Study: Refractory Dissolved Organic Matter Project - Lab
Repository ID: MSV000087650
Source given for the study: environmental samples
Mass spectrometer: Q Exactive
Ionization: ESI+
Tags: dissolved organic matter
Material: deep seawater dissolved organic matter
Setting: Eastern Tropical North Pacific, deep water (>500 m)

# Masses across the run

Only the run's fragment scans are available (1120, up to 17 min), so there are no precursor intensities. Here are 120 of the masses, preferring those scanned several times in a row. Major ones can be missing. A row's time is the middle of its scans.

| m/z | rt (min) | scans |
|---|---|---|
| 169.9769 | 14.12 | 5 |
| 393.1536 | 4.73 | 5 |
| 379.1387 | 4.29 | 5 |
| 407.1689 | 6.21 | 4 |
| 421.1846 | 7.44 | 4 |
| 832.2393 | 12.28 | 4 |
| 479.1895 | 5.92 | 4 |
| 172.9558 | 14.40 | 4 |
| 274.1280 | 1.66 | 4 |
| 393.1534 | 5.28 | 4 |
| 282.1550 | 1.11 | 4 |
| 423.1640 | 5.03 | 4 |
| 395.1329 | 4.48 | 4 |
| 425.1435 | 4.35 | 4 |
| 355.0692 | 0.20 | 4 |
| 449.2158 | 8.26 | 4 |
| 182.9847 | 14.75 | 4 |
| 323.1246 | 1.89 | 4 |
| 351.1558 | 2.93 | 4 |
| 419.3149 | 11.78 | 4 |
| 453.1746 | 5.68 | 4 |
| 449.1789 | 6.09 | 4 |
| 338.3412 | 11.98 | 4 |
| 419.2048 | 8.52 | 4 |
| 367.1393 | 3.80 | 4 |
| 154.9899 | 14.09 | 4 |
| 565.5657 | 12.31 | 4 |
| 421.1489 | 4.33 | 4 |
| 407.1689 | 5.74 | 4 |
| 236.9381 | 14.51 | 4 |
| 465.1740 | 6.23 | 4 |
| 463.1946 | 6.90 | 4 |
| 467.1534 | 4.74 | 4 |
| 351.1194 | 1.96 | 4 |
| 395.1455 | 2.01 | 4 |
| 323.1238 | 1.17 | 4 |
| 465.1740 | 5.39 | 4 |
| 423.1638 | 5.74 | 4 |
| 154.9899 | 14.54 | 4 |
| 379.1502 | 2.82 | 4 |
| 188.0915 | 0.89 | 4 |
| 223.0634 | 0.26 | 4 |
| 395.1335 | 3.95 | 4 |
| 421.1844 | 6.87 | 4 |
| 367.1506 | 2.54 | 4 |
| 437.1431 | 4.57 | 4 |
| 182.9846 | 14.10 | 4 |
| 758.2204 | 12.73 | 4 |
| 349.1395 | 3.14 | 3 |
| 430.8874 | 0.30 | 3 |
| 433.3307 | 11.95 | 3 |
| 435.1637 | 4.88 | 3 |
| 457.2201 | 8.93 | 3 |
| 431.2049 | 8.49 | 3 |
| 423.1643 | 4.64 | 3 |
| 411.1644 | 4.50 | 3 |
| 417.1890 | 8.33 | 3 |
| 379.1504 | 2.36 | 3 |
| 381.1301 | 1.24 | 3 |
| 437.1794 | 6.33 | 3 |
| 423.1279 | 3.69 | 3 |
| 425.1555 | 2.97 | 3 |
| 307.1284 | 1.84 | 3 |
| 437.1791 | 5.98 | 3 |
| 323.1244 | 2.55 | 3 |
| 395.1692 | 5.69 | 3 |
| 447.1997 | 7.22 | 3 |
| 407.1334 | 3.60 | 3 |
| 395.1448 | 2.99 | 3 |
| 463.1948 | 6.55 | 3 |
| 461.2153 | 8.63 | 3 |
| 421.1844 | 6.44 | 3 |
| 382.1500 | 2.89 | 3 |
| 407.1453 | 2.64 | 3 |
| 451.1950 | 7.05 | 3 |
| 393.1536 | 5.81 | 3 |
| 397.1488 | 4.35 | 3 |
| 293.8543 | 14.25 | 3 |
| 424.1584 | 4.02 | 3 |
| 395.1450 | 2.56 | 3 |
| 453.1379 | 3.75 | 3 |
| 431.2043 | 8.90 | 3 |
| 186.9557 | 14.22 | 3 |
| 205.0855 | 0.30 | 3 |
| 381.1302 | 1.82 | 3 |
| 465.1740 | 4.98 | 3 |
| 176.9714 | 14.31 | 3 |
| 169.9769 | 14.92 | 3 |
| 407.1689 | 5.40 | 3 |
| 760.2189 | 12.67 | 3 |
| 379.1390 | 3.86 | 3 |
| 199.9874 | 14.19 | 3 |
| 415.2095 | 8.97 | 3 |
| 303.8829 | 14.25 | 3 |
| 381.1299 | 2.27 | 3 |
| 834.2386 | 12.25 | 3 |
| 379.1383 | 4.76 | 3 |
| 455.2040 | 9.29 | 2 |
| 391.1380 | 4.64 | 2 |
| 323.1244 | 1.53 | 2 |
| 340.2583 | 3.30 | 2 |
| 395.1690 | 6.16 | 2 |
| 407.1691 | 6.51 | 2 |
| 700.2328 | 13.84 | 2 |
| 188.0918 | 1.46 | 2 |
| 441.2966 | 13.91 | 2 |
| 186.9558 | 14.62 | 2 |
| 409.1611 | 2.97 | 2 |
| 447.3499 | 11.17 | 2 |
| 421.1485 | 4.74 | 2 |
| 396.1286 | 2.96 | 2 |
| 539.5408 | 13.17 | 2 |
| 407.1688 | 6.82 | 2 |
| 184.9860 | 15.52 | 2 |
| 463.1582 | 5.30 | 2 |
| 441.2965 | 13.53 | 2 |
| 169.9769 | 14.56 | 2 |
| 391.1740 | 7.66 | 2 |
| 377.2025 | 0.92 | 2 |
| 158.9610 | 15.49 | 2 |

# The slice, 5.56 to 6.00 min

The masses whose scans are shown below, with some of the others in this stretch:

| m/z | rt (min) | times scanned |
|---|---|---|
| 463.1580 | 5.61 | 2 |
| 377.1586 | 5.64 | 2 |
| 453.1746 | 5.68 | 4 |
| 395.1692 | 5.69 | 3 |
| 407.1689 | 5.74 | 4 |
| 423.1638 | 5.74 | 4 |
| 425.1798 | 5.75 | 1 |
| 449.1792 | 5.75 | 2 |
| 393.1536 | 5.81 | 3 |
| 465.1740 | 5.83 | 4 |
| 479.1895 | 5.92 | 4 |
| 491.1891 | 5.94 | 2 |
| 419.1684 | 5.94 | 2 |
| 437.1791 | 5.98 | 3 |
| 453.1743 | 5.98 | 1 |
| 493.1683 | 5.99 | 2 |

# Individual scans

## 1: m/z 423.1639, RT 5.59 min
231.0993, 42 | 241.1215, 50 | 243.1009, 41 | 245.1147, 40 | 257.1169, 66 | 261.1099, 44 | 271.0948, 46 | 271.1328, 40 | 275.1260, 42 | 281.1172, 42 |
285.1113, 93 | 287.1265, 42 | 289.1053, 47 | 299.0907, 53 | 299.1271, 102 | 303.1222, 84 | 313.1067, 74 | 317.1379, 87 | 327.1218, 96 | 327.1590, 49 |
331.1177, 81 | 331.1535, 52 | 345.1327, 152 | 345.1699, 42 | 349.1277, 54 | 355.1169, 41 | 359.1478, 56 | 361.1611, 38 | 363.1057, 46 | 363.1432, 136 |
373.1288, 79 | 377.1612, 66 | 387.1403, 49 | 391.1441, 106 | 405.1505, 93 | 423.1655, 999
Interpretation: C21H27O9+; most likely C21H26O9 as [M+H]+. No structure assigned. Confidence 0.79.
Possible structures for C21H26O9 [M+H]+ (probability):
- COC(=O)CC1OC(=O)C=C2C1C(O)C1OC(=O)C3(C)C1C2(C)C(O)C1(C)OC13C: 7%
- COC1C(=O)OC2OC34C(=O)OC5CC(C(C)(C)C)C21C53CC1OC(=O)C(C)C14O: 3%
- something else: 90%

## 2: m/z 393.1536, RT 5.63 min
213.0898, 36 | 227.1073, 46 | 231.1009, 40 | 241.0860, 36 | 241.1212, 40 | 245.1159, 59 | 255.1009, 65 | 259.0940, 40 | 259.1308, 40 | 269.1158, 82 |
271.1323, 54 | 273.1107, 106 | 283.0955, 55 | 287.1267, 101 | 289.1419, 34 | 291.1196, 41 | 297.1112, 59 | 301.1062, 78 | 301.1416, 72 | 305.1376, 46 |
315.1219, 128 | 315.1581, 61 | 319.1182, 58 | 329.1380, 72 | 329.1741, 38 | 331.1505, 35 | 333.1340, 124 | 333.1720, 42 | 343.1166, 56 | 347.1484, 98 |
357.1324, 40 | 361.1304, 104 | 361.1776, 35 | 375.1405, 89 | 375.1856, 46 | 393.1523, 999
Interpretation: Peaks explained: 347.1484 C19H23O6+, 315.1219 C18H19O5+, 301.1062 C17H17O5+, 287.1267 C17H19O4+, 273.1107 C16H17O4+, 269.1158 C17H17O3+. C20H25O8+; most likely C20H24O8 as [M+H]+. No structure assigned. Confidence 0.85.

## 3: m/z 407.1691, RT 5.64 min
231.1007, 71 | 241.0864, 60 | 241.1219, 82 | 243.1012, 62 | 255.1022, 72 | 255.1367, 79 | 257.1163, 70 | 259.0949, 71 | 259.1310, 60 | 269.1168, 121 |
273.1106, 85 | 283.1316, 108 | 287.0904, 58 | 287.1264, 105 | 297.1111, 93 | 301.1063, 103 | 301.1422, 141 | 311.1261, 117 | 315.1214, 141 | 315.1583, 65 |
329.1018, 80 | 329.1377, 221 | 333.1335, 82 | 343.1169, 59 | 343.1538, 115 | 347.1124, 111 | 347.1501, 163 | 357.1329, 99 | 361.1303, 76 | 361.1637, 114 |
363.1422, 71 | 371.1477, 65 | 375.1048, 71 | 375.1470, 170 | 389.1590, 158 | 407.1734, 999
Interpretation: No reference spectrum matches. No formula scored well. Losses from the precursor: 2 H2O to 371.1477, CH2O2 to 361.1637.

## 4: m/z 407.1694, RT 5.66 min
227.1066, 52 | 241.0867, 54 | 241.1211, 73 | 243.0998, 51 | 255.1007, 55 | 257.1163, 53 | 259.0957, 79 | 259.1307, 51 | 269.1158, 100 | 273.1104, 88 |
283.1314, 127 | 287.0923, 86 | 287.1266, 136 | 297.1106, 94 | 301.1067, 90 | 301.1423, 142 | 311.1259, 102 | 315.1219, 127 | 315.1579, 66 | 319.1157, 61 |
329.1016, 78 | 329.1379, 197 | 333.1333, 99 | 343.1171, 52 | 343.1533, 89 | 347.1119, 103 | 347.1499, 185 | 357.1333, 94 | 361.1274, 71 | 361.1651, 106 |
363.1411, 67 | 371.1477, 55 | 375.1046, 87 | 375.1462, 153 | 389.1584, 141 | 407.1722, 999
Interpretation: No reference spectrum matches. No formula scored well. Losses from the precursor: H2O to 389.1584, 2 H2O to 371.1477, C2H6O to 361.1274, CH2O2 + H2O to 343.1533.

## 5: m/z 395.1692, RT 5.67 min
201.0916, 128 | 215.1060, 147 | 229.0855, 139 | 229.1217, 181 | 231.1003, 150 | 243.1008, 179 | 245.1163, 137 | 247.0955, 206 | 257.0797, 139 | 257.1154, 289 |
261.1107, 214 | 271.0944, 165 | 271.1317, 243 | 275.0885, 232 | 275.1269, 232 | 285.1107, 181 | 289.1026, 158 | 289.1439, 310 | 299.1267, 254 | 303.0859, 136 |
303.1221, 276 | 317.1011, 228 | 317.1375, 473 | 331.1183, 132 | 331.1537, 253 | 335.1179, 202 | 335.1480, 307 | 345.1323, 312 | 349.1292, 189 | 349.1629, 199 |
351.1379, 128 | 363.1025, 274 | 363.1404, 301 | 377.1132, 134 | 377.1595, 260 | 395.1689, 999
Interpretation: C20H27O8+; most likely C20H26O8 as [M+H]+. No structure assigned. Confidence 0.97.

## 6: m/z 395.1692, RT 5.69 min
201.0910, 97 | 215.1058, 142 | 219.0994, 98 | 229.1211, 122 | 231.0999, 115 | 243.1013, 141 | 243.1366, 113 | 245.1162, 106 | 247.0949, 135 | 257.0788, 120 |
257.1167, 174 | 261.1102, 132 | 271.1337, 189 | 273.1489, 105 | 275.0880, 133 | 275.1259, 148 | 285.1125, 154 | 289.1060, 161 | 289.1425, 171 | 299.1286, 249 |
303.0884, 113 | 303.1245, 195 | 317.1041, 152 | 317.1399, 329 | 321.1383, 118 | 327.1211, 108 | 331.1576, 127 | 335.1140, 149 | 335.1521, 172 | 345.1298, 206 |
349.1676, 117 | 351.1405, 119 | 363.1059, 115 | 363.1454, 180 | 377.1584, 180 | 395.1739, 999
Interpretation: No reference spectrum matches. No formula scored well. Losses from the precursor: H2O to 377.1584, C6H12O6 to 215.1058.

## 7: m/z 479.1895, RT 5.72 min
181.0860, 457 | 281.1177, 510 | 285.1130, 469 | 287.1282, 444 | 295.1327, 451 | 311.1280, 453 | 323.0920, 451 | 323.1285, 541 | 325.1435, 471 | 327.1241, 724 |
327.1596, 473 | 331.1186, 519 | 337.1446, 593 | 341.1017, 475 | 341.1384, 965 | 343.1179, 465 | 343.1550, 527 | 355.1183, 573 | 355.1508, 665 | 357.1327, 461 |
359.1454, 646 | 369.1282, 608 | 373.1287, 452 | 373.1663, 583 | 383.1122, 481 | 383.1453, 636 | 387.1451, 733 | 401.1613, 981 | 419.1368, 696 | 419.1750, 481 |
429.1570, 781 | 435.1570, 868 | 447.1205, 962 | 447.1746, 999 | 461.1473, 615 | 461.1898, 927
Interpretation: Tentative composition C24H31O10+. A better scan would help confirm this.

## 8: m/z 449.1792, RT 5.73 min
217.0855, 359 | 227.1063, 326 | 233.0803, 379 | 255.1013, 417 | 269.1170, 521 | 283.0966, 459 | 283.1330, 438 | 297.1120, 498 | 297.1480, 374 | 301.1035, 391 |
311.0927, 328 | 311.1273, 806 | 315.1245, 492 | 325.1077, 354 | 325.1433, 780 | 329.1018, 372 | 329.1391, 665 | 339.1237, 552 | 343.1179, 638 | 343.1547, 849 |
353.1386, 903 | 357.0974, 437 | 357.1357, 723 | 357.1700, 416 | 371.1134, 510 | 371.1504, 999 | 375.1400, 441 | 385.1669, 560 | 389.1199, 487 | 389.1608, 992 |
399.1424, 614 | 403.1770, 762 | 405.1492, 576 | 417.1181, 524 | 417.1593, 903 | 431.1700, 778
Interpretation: Fragment formulas: 431.1700 C23H27O8+, 399.1424 C22H23O7+, 325.1433 C20H21O4+, 311.1273 C19H19O4+. C23H29O9+; most likely C23H28O9 as [M+H]+. No structure assigned.

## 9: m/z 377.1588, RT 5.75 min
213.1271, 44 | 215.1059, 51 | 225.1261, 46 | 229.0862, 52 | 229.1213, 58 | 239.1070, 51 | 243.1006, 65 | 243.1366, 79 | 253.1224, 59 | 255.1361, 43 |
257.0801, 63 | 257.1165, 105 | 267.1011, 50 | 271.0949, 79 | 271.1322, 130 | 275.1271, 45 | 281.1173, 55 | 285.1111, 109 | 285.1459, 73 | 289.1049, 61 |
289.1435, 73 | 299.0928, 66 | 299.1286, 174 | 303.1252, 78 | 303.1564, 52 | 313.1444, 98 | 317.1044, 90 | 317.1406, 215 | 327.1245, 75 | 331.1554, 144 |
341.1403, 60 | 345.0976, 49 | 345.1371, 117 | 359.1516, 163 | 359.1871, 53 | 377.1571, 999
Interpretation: Comes out with scan 5, and together they fit one molecule, C20H26O8, as [M+H]+ there and [M+H-H2O]+ here. So this ion is probably C20H25O7+.

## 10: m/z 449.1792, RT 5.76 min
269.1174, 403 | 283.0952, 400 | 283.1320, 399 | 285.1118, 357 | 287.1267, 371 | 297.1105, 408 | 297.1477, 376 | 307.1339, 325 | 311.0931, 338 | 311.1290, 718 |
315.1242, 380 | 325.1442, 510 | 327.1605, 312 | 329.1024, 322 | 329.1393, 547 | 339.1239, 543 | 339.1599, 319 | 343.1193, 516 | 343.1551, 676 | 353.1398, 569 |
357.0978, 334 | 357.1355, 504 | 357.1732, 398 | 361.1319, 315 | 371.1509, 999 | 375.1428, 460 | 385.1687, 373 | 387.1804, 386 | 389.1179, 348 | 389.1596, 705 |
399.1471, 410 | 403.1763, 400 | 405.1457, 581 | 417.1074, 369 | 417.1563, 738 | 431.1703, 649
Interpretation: Tentative composition C23H29O9+. A better scan would help confirm this.

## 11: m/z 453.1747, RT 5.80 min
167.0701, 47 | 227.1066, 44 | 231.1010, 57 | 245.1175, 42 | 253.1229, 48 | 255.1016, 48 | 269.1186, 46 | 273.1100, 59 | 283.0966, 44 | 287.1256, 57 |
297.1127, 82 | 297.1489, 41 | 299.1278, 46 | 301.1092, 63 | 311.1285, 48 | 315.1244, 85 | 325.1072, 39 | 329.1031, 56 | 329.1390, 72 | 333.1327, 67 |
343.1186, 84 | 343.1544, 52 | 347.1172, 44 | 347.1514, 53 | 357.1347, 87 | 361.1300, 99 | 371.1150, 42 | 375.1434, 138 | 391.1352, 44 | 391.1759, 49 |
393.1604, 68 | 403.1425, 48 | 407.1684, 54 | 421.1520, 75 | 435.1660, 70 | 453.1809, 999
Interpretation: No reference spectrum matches. No formula scored well. Losses from the precursor: CH2O2 to 407.1684, C6H12O6 to 273.1100. Fragments with one fitting formula: 167.0701 C9H11O3+.

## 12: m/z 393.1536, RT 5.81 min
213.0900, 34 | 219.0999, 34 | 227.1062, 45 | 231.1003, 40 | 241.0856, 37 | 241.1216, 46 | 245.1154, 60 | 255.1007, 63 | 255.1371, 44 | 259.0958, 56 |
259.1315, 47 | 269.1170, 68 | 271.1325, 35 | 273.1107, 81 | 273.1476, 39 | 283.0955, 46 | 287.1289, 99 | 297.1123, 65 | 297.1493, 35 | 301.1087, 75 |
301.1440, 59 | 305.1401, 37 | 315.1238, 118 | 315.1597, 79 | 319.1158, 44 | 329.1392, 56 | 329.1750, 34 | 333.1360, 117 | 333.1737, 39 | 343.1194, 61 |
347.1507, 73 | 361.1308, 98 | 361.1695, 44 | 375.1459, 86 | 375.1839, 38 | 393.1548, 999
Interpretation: Tentative composition C20H25O8+. A better scan would help confirm this.

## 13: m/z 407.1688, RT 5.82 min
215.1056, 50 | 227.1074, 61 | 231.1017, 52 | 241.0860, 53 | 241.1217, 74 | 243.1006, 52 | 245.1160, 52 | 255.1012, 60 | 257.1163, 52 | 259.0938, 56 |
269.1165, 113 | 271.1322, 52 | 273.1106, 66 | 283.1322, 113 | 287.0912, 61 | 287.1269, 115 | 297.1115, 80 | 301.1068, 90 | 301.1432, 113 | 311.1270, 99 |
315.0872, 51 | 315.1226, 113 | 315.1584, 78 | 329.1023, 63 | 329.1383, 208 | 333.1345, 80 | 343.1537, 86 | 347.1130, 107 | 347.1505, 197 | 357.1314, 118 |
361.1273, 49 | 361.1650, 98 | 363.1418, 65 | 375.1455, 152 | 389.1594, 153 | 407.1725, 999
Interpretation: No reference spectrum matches. No formula scored well. Losses from the precursor: C2H6O to 361.1273, C6H10O5 to 245.1160.

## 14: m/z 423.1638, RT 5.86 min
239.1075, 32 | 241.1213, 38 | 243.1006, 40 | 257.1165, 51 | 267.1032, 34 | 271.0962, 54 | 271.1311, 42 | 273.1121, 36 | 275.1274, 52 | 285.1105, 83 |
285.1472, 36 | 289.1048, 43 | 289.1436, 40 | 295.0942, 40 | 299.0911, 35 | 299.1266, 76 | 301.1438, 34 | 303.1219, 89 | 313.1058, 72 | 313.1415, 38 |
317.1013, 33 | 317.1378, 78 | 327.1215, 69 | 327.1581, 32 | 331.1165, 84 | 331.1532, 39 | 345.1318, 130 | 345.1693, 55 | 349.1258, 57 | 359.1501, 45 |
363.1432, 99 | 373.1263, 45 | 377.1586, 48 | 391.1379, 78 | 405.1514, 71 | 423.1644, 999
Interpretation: Fragment formulas: 363.1432 C19H23O7+, 345.1318 C19H21O6+. C21H27O9+; most likely C21H26O9 as [M+H]+. No structure assigned. Confidence 0.84.

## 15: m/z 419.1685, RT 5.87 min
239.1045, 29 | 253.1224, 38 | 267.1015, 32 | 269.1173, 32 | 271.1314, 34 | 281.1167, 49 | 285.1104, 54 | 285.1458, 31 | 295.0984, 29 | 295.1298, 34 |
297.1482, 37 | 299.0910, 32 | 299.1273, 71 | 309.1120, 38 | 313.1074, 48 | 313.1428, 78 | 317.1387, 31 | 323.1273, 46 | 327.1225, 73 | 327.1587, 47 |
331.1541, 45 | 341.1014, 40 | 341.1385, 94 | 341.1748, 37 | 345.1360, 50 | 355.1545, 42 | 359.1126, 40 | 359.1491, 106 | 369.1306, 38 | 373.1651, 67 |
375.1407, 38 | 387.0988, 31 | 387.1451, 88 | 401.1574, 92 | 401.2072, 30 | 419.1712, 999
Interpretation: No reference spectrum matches. No formula scored well. Losses from the precursor: H2O to 401.1574, C6H12O6 to 239.1045.

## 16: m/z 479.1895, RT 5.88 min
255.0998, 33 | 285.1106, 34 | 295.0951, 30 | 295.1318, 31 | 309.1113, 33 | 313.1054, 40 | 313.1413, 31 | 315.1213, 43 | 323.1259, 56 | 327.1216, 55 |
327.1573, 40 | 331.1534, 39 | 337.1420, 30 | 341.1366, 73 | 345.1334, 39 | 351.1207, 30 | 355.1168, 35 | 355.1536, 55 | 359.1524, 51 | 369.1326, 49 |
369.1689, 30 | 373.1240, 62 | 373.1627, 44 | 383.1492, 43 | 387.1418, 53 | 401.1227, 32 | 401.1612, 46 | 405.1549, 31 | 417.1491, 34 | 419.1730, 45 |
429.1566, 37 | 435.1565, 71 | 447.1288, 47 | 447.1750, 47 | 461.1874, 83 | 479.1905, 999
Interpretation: Tentative composition C24H31O10+. A better scan would help confirm this. Confidence 0.86.

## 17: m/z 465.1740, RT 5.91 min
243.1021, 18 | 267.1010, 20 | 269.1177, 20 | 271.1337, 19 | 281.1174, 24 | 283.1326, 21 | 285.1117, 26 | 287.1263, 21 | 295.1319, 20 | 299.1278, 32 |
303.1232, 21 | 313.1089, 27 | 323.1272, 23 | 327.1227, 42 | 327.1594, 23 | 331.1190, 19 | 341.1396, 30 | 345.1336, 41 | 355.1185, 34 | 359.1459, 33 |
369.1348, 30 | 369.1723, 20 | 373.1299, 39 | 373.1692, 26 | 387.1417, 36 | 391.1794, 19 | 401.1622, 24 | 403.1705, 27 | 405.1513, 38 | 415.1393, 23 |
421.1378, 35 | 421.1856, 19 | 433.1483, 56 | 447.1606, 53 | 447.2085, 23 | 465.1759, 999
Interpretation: Tentative composition C23H29O10+.

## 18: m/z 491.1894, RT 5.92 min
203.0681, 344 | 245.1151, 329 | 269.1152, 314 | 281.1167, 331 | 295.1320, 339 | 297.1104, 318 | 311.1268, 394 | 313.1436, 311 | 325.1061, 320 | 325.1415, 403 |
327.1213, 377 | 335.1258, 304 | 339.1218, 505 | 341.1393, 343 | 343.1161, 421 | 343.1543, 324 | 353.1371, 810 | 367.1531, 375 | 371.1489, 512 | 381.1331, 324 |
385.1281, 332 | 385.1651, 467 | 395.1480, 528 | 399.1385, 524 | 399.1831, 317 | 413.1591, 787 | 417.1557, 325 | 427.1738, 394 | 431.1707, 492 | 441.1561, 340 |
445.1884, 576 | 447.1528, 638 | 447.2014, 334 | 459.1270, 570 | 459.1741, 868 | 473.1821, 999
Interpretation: Peaks explained: 413.1591 C23H25O7+, 395.1480 C23H23O6+, 371.1489 C21H23O6+, 353.1371 C21H21O5+. Tentative composition C25H31O10+. Confidence 0.63.

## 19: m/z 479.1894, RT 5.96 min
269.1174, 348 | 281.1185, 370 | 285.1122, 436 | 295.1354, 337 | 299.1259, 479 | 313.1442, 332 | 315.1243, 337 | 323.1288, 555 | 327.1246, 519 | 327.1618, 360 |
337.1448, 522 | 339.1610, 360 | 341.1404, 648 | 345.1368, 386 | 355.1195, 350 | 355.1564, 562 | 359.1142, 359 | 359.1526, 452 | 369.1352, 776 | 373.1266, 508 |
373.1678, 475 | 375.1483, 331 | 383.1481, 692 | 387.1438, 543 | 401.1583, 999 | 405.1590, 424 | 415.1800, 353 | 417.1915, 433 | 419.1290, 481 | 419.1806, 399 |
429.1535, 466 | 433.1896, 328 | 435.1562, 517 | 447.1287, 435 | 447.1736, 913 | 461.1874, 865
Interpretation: Ion formula C24H31O10+; adduct and structure open. A better scan would help confirm this.

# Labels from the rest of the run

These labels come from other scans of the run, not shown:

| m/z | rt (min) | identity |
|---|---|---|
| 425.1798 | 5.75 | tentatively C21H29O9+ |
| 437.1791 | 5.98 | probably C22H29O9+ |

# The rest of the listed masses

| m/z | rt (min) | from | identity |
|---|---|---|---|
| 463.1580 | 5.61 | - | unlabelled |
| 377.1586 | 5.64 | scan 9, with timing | probably [M+H-H2O]+ of the molecule that gives 395.1692 (C20H26O8) |
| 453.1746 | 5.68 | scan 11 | unlabelled |
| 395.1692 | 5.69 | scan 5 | probably C20H26O8 [M+H]+ |
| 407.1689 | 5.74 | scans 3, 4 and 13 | unlabelled |
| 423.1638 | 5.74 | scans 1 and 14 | probably C21H26O9 [M+H]+ |
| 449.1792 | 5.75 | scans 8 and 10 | probably C23H28O9 [M+H]+ |
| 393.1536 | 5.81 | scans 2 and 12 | probably C20H24O8 [M+H]+ |
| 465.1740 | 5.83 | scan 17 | tentatively C23H29O10+ |
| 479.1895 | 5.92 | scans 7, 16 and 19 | tentatively C24H31O10+ |
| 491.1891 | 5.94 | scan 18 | tentatively C25H31O10+ |
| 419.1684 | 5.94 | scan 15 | unlabelled |
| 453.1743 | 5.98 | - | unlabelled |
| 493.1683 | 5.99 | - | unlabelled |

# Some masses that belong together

- At 5.69 min, 2 masses probably come from one molecule, C20H26O8: 395.1692 [M+H]+ and 377.1586 [M+H-H2O]+.